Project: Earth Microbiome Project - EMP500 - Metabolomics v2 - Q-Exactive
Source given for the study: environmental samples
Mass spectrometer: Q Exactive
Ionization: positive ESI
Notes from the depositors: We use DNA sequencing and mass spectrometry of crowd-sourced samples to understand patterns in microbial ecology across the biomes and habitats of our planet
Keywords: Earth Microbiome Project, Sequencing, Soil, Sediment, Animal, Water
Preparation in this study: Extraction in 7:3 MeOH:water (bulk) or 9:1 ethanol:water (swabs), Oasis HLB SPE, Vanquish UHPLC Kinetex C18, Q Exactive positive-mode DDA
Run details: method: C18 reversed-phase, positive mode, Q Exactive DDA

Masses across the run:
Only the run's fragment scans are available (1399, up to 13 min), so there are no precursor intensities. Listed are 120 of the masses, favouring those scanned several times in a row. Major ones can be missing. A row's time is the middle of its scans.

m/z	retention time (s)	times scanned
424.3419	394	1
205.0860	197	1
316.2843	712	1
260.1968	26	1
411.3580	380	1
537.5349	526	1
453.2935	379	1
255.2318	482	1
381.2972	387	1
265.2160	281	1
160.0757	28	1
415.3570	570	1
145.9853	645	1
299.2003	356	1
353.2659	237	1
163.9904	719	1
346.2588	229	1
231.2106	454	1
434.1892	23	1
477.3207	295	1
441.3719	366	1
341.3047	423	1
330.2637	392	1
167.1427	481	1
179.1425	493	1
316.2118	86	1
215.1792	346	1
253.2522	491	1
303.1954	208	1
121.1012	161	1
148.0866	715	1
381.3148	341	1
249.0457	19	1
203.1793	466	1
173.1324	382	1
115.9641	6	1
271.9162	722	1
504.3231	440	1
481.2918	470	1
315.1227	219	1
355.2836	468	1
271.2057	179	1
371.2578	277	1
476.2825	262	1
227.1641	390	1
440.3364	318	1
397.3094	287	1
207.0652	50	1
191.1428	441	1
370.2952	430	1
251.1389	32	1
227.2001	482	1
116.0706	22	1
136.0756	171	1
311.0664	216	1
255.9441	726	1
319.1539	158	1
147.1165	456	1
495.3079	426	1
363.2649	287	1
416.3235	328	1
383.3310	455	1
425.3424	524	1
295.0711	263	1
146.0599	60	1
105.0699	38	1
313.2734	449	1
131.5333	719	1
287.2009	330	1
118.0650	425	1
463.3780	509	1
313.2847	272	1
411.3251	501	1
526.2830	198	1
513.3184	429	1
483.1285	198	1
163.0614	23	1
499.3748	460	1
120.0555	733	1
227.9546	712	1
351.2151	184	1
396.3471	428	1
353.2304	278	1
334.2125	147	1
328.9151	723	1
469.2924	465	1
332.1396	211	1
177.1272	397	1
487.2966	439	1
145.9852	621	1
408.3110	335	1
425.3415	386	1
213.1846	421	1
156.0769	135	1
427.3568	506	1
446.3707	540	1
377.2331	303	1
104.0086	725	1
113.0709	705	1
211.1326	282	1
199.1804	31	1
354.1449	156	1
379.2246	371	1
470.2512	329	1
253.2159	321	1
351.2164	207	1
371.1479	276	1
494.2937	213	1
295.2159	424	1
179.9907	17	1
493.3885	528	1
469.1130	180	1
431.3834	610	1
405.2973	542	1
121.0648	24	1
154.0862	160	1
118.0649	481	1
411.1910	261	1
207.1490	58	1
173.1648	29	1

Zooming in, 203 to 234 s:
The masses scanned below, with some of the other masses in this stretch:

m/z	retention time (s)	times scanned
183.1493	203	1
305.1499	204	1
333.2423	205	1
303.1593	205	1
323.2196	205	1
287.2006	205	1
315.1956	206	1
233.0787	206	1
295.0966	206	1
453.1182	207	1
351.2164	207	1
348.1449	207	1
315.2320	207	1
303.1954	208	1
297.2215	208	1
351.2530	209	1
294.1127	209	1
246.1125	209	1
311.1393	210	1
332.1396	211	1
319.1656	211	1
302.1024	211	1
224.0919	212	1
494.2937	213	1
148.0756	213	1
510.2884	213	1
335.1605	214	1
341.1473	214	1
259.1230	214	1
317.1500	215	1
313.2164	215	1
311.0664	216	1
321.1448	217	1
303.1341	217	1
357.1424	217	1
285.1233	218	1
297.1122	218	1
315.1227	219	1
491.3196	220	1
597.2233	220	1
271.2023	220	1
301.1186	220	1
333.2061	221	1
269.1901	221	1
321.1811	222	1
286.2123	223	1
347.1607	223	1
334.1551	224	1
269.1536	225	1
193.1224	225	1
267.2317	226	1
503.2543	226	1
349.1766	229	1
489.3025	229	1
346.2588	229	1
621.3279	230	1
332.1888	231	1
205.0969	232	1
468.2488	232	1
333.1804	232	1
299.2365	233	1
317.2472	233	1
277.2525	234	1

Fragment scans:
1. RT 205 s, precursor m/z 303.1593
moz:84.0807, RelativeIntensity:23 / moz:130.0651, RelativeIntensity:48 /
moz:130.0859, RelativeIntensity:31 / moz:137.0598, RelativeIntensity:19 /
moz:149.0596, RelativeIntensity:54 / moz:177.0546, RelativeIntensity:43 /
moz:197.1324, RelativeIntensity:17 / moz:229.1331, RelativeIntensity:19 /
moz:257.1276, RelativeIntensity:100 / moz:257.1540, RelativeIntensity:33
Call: Precursor loses CH2O2 to 257.1540. Small ions: 137.0598 C8H9O2+, 130.0859 C6H12NO2+, 130.0651 C9H8N+, 84.0807 C5H10N+.

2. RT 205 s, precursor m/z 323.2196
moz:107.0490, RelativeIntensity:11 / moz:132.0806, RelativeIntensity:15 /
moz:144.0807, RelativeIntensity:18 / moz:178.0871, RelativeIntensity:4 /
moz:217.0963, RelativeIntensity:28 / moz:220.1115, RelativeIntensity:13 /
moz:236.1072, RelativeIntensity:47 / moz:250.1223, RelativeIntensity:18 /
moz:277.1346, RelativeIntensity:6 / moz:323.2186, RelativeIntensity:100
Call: Small ions: 144.0807 C10H10N+, 132.0806 C9H10N+, 107.0490 C7H7O+.

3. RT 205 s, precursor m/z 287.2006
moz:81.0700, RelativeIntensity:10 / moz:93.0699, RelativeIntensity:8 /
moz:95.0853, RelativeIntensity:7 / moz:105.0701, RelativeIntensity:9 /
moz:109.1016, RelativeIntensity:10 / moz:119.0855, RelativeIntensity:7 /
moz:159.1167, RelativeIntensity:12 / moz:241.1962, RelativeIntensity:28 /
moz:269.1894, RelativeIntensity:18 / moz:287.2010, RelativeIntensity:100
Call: Ion formula C19H27O2+; adduct and structure open. Confidence 0.99.
Peak assignments:
  81.0700: C6H9+
  93.0699: C7H9+
  95.0853: C7H11+
  105.0701: C8H9+
  109.1016: C8H13+
  119.0855: C9H11+
  159.1167: C12H15+
  269.1894: C19H25O+ loss of H2O
  287.2010: precursor

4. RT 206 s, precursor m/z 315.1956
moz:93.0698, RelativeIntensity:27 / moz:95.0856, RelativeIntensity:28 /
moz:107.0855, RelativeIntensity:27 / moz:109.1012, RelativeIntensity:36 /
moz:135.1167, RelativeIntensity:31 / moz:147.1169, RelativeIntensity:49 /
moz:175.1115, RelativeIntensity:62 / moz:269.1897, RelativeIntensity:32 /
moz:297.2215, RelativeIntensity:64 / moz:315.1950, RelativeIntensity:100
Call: Precursor loses CH2O2 to 269.1897. Small ions: 147.1169 C11H15+, 109.1012 C8H13+, 107.0855 C8H11+, 95.0856 C7H11+, 93.0698 C7H9+.

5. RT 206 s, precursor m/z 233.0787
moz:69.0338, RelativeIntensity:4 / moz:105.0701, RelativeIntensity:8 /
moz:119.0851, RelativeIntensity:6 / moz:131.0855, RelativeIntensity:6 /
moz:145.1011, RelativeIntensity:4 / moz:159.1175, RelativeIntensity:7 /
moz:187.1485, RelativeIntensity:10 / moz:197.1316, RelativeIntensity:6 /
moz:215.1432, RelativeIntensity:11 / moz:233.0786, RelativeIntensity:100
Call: Best ion formula, uncertain: C11H14NaO4+. A better scan would help confirm this.

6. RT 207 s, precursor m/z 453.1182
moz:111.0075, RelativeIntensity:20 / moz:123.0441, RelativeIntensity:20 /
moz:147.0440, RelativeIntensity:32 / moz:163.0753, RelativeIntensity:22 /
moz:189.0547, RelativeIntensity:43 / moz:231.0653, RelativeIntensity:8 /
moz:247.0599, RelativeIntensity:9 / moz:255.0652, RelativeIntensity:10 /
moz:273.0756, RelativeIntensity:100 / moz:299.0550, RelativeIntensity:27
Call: Best ion formula, uncertain: C24H21O9+. Confidence 0.77.
Peak assignments:
  111.0075: C5H3O3+
  123.0441: C7H7O2+
  147.0440: C9H7O2+
  163.0753: C10H11O2+
  189.0547: C11H9O3+
  231.0653: C13H11O4+
  247.0599: C13H11O5+
  255.0652: C15H11O4+
  273.0756: C15H13O5+
  299.0550: C16H11O6+

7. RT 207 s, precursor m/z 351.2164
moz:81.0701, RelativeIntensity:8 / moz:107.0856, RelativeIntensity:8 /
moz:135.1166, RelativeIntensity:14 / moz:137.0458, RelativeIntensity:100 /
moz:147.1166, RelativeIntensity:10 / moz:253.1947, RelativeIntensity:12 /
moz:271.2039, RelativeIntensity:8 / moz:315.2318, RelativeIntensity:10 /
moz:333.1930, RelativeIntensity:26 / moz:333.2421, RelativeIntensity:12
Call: Small ions: 147.1166 C11H15+, 137.0458 C5H5N4O+, 107.0856 C8H11+, 81.0701 C6H9+.

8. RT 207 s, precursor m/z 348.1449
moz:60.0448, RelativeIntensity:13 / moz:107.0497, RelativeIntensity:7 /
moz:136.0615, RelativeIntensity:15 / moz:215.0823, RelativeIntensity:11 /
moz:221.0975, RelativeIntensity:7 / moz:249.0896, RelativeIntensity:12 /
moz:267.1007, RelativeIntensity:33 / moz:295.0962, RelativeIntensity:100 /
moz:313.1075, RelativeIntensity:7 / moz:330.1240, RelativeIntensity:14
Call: C18H22NO6+; most likely C18H18O6 as [M+NH4]+. No structure assigned. A better scan would help confirm this. Confidence 0.89.
Structure candidates for C18H18O6 [M+NH4]+, most likely first:
  O=C(O)CCc1ccc(O)c(-c2cc(CCC(=O)O)ccc2O)c1, p=7%
  2,2-bis(3-hydroxyphenyl)hexanedioic acid, O=C(O)CCCC(C(=O)O)(c1cccc(O)c1)c1cccc(O)c1, p=3%
  O=C(O)CCc1cccc(O)c1-c1c(O)cccc1CCC(=O)O (in silico), p=3%
  none of these, p=87%
Peak assignments:
  107.0497: C7H7O+
  267.1007: C17H15O3+
  295.0962: C18H15O4+ loss of 2 H2O + NH3
  313.1075: C18H17O5+ loss of H2O + NH3

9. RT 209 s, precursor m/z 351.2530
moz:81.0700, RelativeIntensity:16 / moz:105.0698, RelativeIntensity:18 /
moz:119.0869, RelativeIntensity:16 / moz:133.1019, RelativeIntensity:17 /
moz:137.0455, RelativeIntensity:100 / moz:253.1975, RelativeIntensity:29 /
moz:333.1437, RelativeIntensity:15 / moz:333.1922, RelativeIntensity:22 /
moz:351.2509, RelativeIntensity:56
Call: Best ion formula, uncertain: C21H35O4+.

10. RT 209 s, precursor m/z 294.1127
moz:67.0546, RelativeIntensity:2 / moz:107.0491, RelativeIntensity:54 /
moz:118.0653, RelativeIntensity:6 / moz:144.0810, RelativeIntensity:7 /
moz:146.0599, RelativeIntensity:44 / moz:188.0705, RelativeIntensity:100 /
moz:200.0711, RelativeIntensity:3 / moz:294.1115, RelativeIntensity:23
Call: Best ion formula, uncertain: C18H16NO3+. Confidence 0.57.
Peak assignments:
  107.0491: C7H7O+
  118.0653: C8H8N+
  144.0810: C10H10N+
  146.0599: C9H8NO+
  188.0705: C11H10NO2+
  294.1115: precursor

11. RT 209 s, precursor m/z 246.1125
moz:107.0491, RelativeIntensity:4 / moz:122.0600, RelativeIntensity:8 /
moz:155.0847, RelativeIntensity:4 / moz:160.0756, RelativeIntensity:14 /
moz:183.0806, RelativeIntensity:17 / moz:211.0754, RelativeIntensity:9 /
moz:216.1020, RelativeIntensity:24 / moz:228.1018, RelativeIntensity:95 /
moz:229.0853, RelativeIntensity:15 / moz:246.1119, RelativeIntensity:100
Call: Ion formula C14H16NO3+; adduct and structure open. Confidence 0.99.
Peak assignments:
  107.0491: C7H7O+
  122.0600: C7H8NO+
  155.0847: C12H11+ loss of C2H5NO3
  160.0756: C10H10NO+ loss of C4H6O2
  183.0806: C13H11O+ loss of CH5NO2
  211.0754: C14H11O2+ loss of H2O + NH3
  216.1020: C13H14NO2+ loss of CH2O
  228.1018: C14H14NO2+ loss of H2O
  229.0853: C14H13O3+ loss of NH3
  246.1119: precursor

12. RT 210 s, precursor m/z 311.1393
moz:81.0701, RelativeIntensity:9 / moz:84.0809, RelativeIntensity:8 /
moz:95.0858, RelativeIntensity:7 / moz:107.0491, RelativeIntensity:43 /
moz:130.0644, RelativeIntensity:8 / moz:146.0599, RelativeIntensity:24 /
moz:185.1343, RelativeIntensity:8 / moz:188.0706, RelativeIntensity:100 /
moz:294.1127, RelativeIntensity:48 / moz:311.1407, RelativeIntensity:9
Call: C18H18N2O3, [M+H]+: O=C(O)C(Cc1c[nH]c2ccccc12)NCc1ccccc1O or an isomer (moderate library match).
Peak assignments:
  107.0491: C7H7O+
  130.0644: C9H8N+
  146.0599: C9H8NO+
  188.0706: C11H10NO2+
  294.1127: C18H16NO3+ loss of NH3
  311.1407: precursor

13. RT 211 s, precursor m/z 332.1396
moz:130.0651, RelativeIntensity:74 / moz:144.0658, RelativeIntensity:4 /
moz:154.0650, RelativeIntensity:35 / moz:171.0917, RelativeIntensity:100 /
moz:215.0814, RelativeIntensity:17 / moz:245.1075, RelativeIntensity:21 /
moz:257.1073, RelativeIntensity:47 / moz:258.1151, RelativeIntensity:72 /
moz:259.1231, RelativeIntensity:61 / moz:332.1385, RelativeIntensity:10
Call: Precursor loses C2H5NO2 to 257.1073. Small ions: 171.0917 C11H11N2+, 130.0651 C9H8N+. Ranked ion formulas (unconfirmed): C20H18N3O2+ 0.25.

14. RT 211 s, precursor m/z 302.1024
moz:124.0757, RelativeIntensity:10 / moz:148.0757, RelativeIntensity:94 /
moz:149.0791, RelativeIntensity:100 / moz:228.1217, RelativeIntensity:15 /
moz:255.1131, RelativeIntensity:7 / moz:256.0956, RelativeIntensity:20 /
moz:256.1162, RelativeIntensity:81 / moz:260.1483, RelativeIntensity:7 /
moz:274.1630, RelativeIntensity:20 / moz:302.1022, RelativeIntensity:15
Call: Best ion formula, uncertain: C16H16NO5+. A better scan would help confirm this. Much of the strong signal is not assigned to this ion.

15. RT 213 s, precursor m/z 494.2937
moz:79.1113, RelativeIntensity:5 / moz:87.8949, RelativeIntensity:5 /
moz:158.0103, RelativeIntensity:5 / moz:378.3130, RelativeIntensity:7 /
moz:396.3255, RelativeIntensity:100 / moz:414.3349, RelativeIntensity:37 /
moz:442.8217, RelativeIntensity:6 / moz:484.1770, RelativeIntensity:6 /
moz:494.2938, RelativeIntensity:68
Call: C27H44NO5S+; most likely C27H43NO5S as [M+H]+. No structure assigned. Confidence 0.84. Likely class: Steroids and steroid derivatives.
Structure candidates for C27H43NO5S [M+H]+, most likely first:
  CC1CCC2(NC1)OC1CC3C4CC=C5CC(OS(=O)(=O)O)CCC5(C)C4CCC3(C)C1C2C (in silico), p=14%
  none of these, p=86%
Peak assignments:
  396.3255: C27H42NO+ loss of H2O4S
  494.2938: precursor

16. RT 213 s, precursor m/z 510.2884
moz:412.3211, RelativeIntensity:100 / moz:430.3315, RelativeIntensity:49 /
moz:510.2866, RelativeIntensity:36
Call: Best ion formula, uncertain: C27H44NO6S+. Confidence 0.73. Likely class: Steroids and steroid derivatives.
Peak assignments:
  412.3211: C27H42NO2+ loss of H2O4S
  430.3315: C27H44NO3+ loss of SO3
  510.2866: precursor

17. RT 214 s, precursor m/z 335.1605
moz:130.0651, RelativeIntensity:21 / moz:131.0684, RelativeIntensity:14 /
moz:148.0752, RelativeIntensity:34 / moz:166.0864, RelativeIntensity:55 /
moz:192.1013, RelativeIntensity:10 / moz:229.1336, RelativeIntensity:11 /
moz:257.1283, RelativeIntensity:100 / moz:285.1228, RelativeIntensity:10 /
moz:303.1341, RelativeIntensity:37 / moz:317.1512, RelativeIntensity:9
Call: C17H23N2O5+; most likely C17H22N2O5 as [M+H]+. No structure assigned. A better scan would help confirm this. Confidence 0.84.
Peak assignments:
  130.0651: C9H8N+
  148.0752: C9H10NO+
  166.0864: C9H12NO2+
  192.1013: C11H14NO2+
  229.1336: C14H17N2O+
  257.1283: C15H17N2O2+ loss of C2H6O3
  285.1228: C16H17N2O3+
  303.1341: C16H19N2O4+ loss of CH4O

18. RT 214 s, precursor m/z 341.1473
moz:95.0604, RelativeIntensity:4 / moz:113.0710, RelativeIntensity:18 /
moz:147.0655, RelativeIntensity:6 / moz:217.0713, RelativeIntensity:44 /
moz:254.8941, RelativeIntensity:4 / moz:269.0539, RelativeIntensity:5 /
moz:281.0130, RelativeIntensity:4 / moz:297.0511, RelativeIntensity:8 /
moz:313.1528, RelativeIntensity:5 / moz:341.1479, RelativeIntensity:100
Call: C17H22N2NaO4+; most likely C17H22N2O4 as [M+Na]+. No structure assigned. Confidence 0.70.
Peak assignments:
  95.0604: C5H7N2+
  113.0710: C5H9N2O+
  147.0655: C6H11O4+
  217.0713: C10H12NNaO3+•
  269.0539: C12H10N2NaO4+ loss of C5H12
  313.1528: C16H22N2NaO3+ loss of CO
  341.1479: precursor

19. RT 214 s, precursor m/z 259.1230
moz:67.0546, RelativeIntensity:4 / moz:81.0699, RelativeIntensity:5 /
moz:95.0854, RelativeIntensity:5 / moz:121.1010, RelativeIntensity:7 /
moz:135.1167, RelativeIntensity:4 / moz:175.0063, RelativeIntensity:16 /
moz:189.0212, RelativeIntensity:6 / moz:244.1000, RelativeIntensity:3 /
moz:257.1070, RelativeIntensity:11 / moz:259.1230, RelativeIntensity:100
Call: Small ions: 95.0854 C7H11+, 81.0699 C6H9+, 67.0546 C5H7+.

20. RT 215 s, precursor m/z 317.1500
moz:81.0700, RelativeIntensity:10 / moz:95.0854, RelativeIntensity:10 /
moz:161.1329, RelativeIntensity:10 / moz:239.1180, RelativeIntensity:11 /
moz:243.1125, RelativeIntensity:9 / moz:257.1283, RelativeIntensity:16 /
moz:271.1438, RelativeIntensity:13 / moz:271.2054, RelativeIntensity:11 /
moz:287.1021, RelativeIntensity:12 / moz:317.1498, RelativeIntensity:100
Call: Best ion formula, uncertain: C17H21N2O4+. A better scan would help confirm this. Confidence 0.87.
Peak assignments:
  81.0700: C6H9+
  95.0854: C7H11+
  161.1329: C12H17+
  239.1180: C15H15N2O+ loss of C2H6O3
  243.1125: C14H15N2O2+ loss of C3H6O2
  257.1283: C15H17N2O2+ loss of C2H4O2
  271.1438: C16H19N2O2+ loss of CH2O2
  287.1021: C15H15N2O4+ loss of C2H6
  317.1498: precursor

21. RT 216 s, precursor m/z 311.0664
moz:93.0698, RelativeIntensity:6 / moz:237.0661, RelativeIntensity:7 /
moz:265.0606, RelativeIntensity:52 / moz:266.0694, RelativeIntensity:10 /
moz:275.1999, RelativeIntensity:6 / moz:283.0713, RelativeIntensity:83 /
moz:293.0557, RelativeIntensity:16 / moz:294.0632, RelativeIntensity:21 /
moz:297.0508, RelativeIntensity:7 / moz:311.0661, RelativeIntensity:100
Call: C16H11N2O5+; most likely C16H10N2O5 as [M+H]+. No structure assigned. Confidence 0.82.
Peak assignments:
  237.0661: C14H9N2O2+ loss of C2H2O3
  265.0606: C15H9N2O3+ loss of CH2O2
  266.0694: C15H10N2O3+•
  283.0713: C15H11N2O4+ loss of CO
  293.0557: C16H9N2O4+ loss of H2O
  294.0632: C16H10N2O4+•
  297.0508: C15H9N2O5+ loss of CH2
  311.0661: precursor

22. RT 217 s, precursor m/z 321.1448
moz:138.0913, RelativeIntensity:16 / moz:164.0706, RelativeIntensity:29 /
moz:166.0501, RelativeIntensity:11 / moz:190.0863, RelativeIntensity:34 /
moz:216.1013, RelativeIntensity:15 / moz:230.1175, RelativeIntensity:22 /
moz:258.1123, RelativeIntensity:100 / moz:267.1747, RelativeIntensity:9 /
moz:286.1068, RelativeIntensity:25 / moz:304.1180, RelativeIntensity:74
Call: Ion formula C16H21N2O5+; adduct and structure open. Confidence 1.00.
Peak assignments:
  138.0913: C8H12NO+
  164.0706: C9H10NO2+
  166.0501: C8H8NO3+
  190.0863: C11H12NO2+
  216.1013: C13H14NO2+
  230.1175: C14H16NO2+ loss of C2H5NO3
  258.1123: C15H16NO3+ loss of CH5NO2
  286.1068: C16H16NO4+ loss of H2O + NH3
  304.1180: C16H18NO5+ loss of NH3

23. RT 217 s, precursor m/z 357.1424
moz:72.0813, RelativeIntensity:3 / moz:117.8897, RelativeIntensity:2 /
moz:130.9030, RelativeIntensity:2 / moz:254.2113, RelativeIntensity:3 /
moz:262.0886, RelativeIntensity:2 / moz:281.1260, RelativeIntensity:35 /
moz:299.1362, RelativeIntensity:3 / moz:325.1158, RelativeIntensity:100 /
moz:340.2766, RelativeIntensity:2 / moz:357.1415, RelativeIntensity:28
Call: Appears at about the same time as scan 17, and the two masses fit one molecule, C17H22N2O5, as [M+H]+ there and [M+Na]+ here. The ion is then C17H22N2NaO5+.
Peak assignments:
  281.1260: C15H18N2NaO2+ loss of C2H4O3
  325.1158: C16H18N2NaO4+ loss of CH4O
  357.1415: precursor

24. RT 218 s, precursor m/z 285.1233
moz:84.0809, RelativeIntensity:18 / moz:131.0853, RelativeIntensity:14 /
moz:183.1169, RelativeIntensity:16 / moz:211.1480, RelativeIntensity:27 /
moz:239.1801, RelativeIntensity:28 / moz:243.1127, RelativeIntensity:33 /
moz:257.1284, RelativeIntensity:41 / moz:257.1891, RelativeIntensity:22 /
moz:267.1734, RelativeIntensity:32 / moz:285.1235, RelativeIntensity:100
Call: Ion formula C16H17N2O3+; adduct and structure open. A better scan would help confirm this. Confidence 0.97.
Peak assignments:
  84.0809: C5H10N+
  131.0853: C10H11+
  183.1169: C14H15+
  243.1127: C14H15N2O2+ loss of C2H2O
  257.1284: C15H17N2O2+ loss of CO
  285.1235: precursor

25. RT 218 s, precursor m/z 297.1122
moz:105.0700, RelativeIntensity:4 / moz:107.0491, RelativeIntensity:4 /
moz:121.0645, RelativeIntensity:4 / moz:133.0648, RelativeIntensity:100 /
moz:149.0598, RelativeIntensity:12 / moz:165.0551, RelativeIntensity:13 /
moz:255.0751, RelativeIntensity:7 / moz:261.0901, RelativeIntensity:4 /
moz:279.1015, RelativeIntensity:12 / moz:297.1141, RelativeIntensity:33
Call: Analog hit: Enterolactone | O=C1OCC(Cc2cccc(O)c2)C1Cc1cccc(O)c1 | [M+H-H2O]+ | delta +15.9949 | +O. Ion formula C18H17O4+. Most simply an extra oxygen (hydroxylated or oxidized form), position undetermined. Treat the relationship as a lead only.
Peak assignments:
  105.0700: C8H9+
  107.0491: C7H7O+
  121.0645: C8H9O+
  133.0648: C9H9O+
  149.0598: C9H9O2+
  165.0551: C9H9O3+
  261.0901: C18H13O2+ loss of 2 H2O
  279.1015: C18H15O3+ loss of H2O
  297.1141: precursor

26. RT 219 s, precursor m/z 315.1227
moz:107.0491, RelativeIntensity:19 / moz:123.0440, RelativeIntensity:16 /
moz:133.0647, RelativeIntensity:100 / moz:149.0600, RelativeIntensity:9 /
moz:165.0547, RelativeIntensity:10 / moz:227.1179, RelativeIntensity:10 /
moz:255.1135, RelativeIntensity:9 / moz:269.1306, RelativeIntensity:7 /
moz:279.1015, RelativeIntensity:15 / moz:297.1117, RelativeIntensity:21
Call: C18H19O5+; most likely C18H18O5 as [M+H]+. No structure assigned. Confidence 0.94. Likely class: Furanoid lignans.
Structure candidates for C18H18O5 [M+H]+, most likely first:
  5-Hydroxyenterolactone, O=C1OCC(Cc2cccc(O)c2)C1Cc1cc(O)cc(O)c1, p=26%
  4'-Hydroxyenterolactone, O=C1OCC(Cc2ccc(O)c(O)c2)C1Cc1cccc(O)c1, p=10%
  4-Hydroxyenterolactone, O=C1OCC(Cc2cccc(O)c2)C1Cc1ccc(O)c(O)c1, p=8%
  6'-Hydroxyenterolactone, O=C1OCC(Cc2cc(O)ccc2O)C1Cc1cccc(O)c1, p=4%
  6-Hydroxyenterolactone, O=C1OCC(Cc2cccc(O)c2)C1Cc1cc(O)ccc1O, p=4%
  none of these, p=48%
Peak assignments:
  107.0491: C7H7O+
  123.0440: C7H7O2+
  133.0647: C9H9O+
  149.0600: C9H9O2+
  165.0547: C9H9O3+
  279.1015: C18H15O3+ loss of 2 H2O
  297.1117: C18H17O4+ loss of H2O

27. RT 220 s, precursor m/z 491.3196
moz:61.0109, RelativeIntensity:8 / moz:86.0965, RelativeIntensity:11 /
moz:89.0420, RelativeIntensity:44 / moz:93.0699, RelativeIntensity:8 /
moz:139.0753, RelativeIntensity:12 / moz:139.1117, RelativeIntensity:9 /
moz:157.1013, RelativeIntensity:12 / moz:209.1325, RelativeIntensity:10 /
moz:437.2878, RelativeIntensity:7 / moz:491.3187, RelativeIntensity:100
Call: Precursor loses 3 H2O to 437.2878. Small ions: 157.1013 C12H13+, 139.1117 C9H15O+, 139.0753 C8H11O2+, 93.0699 C7H9+, 86.0965 C5H12N+.

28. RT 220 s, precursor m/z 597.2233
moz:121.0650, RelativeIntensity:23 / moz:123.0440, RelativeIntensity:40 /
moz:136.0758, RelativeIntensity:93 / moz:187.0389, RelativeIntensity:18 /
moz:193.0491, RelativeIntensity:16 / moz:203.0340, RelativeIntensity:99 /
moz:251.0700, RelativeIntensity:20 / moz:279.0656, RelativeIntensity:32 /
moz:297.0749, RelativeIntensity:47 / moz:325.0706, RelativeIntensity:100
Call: C34H33N2O8+; most likely C34H32N2O8 as [M+H]+. No structure assigned. Confidence 0.78.
Structure candidates for C34H32N2O8 [M+H]+, most likely first:
  O=C(C=Cc1cc(O)c2c(c1)C(C(=O)NCCc1ccc(O)cc1)C(c1ccc(O)c(O)c1)O2)NCCc1ccc(O)cc1, p=6%
  Cannabisin B, O=C(NCCc1ccc(O)cc1)C1=Cc2cc(O)c(O)cc2C(c2ccc(O)c(O)c2)C1C(=O)NCCc1ccc(O)cc1, p=6%
  O=C(C=C1c2cc(O)c(O)cc2C(c2ccc(O)c(O)c2)C1C(=O)NCCc1ccc(O)cc1)NCCc1ccc(O)cc1, p=4%
  none of these, p=84%
Peak assignments:
  121.0650: C8H9O+
  123.0440: C7H7O2+
  136.0758: C8H10NO+
  187.0389: C11H7O3+
  193.0491: C10H9O4+
  203.0340: C11H7O4+
  251.0700: C16H11O3+
  279.0656: C17H11O4+
  297.0749: C17H13O5+
  325.0706: C18H13O6+

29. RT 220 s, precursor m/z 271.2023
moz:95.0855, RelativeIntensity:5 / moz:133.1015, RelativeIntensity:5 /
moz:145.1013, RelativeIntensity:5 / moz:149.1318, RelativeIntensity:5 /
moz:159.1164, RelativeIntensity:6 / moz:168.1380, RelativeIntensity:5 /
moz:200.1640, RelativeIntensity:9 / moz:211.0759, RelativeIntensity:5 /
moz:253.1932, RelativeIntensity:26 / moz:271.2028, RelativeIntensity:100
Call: Best ion formula, uncertain: C14H27N2O3+. A better scan would help confirm this. Confidence 0.82.
Structure candidates for C14H26N2O3 [M+H]+, most likely first:
  6-(2-oxo-5-pentylimidazolidin-4-yl)hexanoic acid, CCCCCC1NC(=O)NC1CCCCCC(=O)O, p=11%
  none of these, p=89%
Peak assignments:
  95.0855: C7H11+
  145.1013: C11H13+
  149.1318: C11H17+
  159.1164: C12H15+
  168.1380: C10H18NO+
  200.1640: C11H22NO2+ loss of C3H5NO
  271.2028: precursor

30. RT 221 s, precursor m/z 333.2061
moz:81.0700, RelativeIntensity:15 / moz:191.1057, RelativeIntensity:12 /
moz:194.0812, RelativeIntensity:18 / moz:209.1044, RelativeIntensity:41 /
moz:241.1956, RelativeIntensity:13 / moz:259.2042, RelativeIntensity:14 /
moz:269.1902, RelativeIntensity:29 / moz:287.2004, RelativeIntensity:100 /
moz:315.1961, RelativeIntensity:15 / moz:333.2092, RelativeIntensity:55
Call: Precursor loses H2O to 315.1961, CH2O2 to 287.2004, CH2O2 + H2O to 269.1902. Small ions: 81.0700 C6H9+.

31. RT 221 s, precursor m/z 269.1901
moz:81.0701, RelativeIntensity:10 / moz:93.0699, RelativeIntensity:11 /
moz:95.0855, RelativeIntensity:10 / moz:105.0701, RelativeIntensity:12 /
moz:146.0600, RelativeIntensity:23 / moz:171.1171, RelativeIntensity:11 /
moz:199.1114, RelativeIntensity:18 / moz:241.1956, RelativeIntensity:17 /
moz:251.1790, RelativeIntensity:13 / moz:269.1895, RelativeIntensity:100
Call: Best ion formula, uncertain: C19H25O+. Confidence 0.87.
Peak assignments:
  81.0701: C6H9+
  93.0699: C7H9+
  95.0855: C7H11+
  105.0701: C8H9+
  171.1171: C13H15+ loss of C6H10O
  199.1114: C14H15O+ loss of C5H10
  241.1956: C18H25+ loss of CO
  251.1790: C19H23+ loss of H2O
  269.1895: precursor

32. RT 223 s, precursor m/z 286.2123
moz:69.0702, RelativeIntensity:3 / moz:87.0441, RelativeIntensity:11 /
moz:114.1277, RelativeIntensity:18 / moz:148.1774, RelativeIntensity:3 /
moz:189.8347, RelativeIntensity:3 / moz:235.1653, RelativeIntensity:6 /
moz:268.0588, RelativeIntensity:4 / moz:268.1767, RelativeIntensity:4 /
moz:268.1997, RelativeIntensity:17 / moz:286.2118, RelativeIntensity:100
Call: Tentatively CCCN(CCC)CC(O)CN1C(=O)NC(C)(C)C1=O (C14H27N3O3, [M+H]+).

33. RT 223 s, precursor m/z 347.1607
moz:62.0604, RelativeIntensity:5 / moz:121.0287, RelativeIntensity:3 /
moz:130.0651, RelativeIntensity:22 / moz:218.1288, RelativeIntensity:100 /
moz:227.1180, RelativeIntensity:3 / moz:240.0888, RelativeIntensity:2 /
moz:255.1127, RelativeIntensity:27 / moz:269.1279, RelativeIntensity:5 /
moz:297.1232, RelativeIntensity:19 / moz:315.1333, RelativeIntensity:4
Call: Best ion formula, uncertain: C18H23N2O5+. A better scan would help confirm this.

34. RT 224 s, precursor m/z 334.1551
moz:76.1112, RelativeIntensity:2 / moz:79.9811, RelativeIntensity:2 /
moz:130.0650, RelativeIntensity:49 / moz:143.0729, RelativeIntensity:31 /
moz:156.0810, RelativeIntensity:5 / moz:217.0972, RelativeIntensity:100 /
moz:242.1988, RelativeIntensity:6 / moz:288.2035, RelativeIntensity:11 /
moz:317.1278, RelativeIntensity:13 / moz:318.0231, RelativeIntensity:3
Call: C20H20N3O2+; most likely C20H19N3O2 as [M+H]+. No structure assigned. Confidence 0.72.
Peak assignments:
  130.0650: C9H8N+
  143.0729: C10H9N+•
  156.0810: C11H10N+
  217.0972: C12H13N2O2+
  317.1278: C20H17N2O2+ loss of NH3

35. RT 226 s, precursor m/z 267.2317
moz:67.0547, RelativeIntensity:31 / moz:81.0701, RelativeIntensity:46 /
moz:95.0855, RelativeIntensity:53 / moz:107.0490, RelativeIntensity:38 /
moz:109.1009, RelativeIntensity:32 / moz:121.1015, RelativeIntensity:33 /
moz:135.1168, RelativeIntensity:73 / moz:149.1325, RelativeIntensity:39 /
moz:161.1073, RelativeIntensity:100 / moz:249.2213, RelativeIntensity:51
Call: Ion formula C17H31O2+; adduct and structure open. Confidence 1.00.
Peak assignments:
  67.0547: C5H7+
  81.0701: C6H9+
  95.0855: C7H11+
  107.0490: C7H7O+
  109.1009: C8H13+
  149.1325: C11H17+
  249.2213: C17H29O+ loss of H2O

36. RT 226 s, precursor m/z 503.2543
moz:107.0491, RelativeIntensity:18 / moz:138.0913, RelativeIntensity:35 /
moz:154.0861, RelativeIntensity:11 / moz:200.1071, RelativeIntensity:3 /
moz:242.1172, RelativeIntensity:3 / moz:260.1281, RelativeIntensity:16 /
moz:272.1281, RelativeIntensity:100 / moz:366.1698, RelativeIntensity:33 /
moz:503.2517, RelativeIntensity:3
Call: Best ion formula, uncertain: C30H35N2O5+. Confidence 0.64.
Peak assignments:
  107.0491: C7H7O+
  138.0913: C8H12NO+
  154.0861: C8H12NO2+
  260.1281: C15H18NO3+
  272.1281: C16H18NO3+
  366.1698: C22H24NO4+
  503.2517: precursor

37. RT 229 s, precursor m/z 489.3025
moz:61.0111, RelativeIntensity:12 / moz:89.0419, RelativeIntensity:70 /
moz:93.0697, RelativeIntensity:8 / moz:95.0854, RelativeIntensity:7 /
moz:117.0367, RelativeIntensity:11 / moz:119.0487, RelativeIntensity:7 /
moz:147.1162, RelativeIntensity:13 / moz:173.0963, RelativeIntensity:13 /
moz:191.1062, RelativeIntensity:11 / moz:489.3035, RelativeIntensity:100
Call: Small ions: 147.1162 C11H15+, 119.0487 C8H7O+, 95.0854 C7H11+, 93.0697 C7H9+. Ranked ion formulas (unconfirmed): C29H45O4S+ 0.17.

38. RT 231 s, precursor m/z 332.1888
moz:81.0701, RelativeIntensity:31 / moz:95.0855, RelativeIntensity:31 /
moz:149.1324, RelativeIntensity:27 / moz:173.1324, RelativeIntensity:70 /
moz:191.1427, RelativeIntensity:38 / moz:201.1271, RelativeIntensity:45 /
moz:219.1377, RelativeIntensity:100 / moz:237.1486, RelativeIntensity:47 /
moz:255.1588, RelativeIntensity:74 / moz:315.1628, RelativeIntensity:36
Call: Ion formula C16H30NO4S+; adduct and structure open. Confidence 0.90.
Peak assignments:
  81.0701: C6H9+
  95.0855: C7H11+
  149.1324: C11H17+
  173.1324: C13H17+
  191.1427: C13H19O+
  201.1271: C14H17O+
  219.1377: C14H19O2+
  237.1486: C14H21O3+
  255.1588: C14H23O4+ loss of C2H7NS
  315.1628: C16H27O4S+ loss of NH3

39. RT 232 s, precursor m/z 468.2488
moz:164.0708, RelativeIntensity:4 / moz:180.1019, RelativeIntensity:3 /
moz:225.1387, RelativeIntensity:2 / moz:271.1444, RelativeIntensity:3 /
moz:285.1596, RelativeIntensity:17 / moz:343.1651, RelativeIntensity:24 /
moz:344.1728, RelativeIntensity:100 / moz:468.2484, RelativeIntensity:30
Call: Best ion formula, uncertain: C26H34N3O5+. This ion alone may not settle the call. Confidence 0.53.
Peak assignments:
  285.1596: C17H21N2O2+
  343.1651: C19H23N2O4+
  344.1728: C19H24N2O4+•
  468.2484: precursor

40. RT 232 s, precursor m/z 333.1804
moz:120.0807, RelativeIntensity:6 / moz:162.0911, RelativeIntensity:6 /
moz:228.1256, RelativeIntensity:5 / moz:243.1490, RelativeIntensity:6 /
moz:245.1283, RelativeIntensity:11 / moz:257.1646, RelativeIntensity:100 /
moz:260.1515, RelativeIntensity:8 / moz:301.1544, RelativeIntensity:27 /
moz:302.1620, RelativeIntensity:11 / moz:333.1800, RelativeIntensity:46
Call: C18H25N2O4+; most likely C18H24N2O4 as [M+H]+. No structure assigned. Confidence 0.98.
Peak assignments:
  120.0807: C8H10N+
  162.0911: C10H12NO+
  243.1490: C15H19N2O+ loss of C3H6O3
  245.1283: C14H17N2O2+ loss of C4H8O2
  257.1646: C16H21N2O+ loss of C2H4O3
  301.1544: C17H21N2O3+ loss of CH4O
  302.1620: C17H22N2O3+•
  333.1800: precursor

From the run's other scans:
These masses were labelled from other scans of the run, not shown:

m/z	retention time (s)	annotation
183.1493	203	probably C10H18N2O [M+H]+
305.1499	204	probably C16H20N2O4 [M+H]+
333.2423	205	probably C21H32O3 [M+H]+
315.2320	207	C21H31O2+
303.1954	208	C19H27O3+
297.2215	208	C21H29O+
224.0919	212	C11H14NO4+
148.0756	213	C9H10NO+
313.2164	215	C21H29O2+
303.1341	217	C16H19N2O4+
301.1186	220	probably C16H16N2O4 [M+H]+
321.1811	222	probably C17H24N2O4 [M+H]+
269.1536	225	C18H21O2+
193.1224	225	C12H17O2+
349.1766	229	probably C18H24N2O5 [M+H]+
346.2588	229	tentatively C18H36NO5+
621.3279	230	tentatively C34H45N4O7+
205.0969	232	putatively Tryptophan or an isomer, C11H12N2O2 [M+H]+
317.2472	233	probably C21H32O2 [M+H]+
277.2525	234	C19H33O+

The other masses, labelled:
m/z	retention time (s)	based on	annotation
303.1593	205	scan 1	unassigned
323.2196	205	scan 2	unassigned
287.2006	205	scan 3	C19H27O2+
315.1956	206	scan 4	unassigned
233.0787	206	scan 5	tentatively C11H14NaO4+
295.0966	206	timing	probably [M+H-2H2O]+ of the molecule that gives 348.1449 (C18H18O6)
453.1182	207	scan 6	tentatively C24H21O9+
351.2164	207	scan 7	unassigned
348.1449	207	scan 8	probably C18H18O6 [M+NH4]+
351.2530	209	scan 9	tentatively C21H35O4+
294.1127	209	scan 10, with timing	probably [M+H-NH3]+ of the molecule that gives 311.1393 (tentatively O=C(O)C(Cc1c[nH]c2ccccc12)NCc1ccccc1O or an isomer)
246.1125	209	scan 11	C14H16NO3+
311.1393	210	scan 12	tentatively O=C(O)C(Cc1c[nH]c2ccccc12)NCc1ccccc1O or an isomer, C18H18N2O3 [M+H]+
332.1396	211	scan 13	unassigned
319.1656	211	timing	probably [M+H]+ of the molecule that gives 341.1473 (C17H22N2O4)
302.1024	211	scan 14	tentatively C16H16NO5+ (the spectrum may be mixed)
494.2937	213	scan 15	probably C27H43NO5S [M+H]+
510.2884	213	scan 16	tentatively C27H44NO6S+
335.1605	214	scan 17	probably C17H22N2O5 [M+H]+
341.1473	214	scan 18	probably C17H22N2O4 [M+Na]+
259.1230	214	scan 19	unassigned
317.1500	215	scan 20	tentatively C17H21N2O4+
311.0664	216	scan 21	probably C16H10N2O5 [M+H]+
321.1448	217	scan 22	C16H21N2O5+
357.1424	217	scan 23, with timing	probably [M+Na]+ of the molecule that gives 335.1605 (C17H22N2O5)
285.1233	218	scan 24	probably C16H17N2O3+
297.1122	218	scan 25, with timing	probably [M+H-H2O]+ of the molecule that gives 315.1227 (C18H18O5)
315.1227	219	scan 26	probably C18H18O5 [M+H]+
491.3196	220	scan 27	unassigned
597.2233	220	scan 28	probably C34H32N2O8 [M+H]+
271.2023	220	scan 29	tentatively C14H27N2O3+
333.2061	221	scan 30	unassigned
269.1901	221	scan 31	tentatively C19H25O+
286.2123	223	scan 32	tentatively CCCN(CCC)CC(O)CN1C(=O)NC(C)(C)C1=O, C14H27N3O3 [M+H]+
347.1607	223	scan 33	tentatively C18H23N2O5+
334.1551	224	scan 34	probably C20H19N3O2 [M+H]+
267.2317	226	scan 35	C17H31O2+
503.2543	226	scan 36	tentatively C30H35N2O5+
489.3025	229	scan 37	unassigned
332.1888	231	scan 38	C16H30NO4S+
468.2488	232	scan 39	tentatively C26H34N3O5+
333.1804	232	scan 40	probably C18H24N2O4 [M+H]+
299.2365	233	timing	probably [M+H-H2O]+ of the molecule that gives 317.2472 (C21H32O2)

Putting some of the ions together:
- At 207 s, 2 masses probably come from one molecule, C18H18O6: 348.1449 [M+NH4]+ and 295.0966 [M+H-2H2O]+.
- At 210 s, 2 masses probably come from one molecule, tentatively O=C(O)C(Cc1c[nH]c2ccccc12)NCc1ccccc1O or an isomer (C18H18N2O3): 311.1393 [M+H]+ and 294.1127 [M+H-NH3]+.
- At 214 s, 2 masses probably come from one molecule, C17H22N2O5: 335.1605 [M+H]+ and 357.1424 [M+Na]+.
- At 214 s, 2 masses probably come from one molecule, C17H22N2O4: 341.1473 [M+Na]+ and 319.1656 [M+H]+.
- At 219 s, 2 masses probably come from one molecule, C18H18O5: 315.1227 [M+H]+ and 297.1122 [M+H-H2O]+.
- At 233 s, 2 masses probably come from one molecule, C21H32O2: 317.2472 [M+H]+ and 299.2365 [M+H-H2O]+.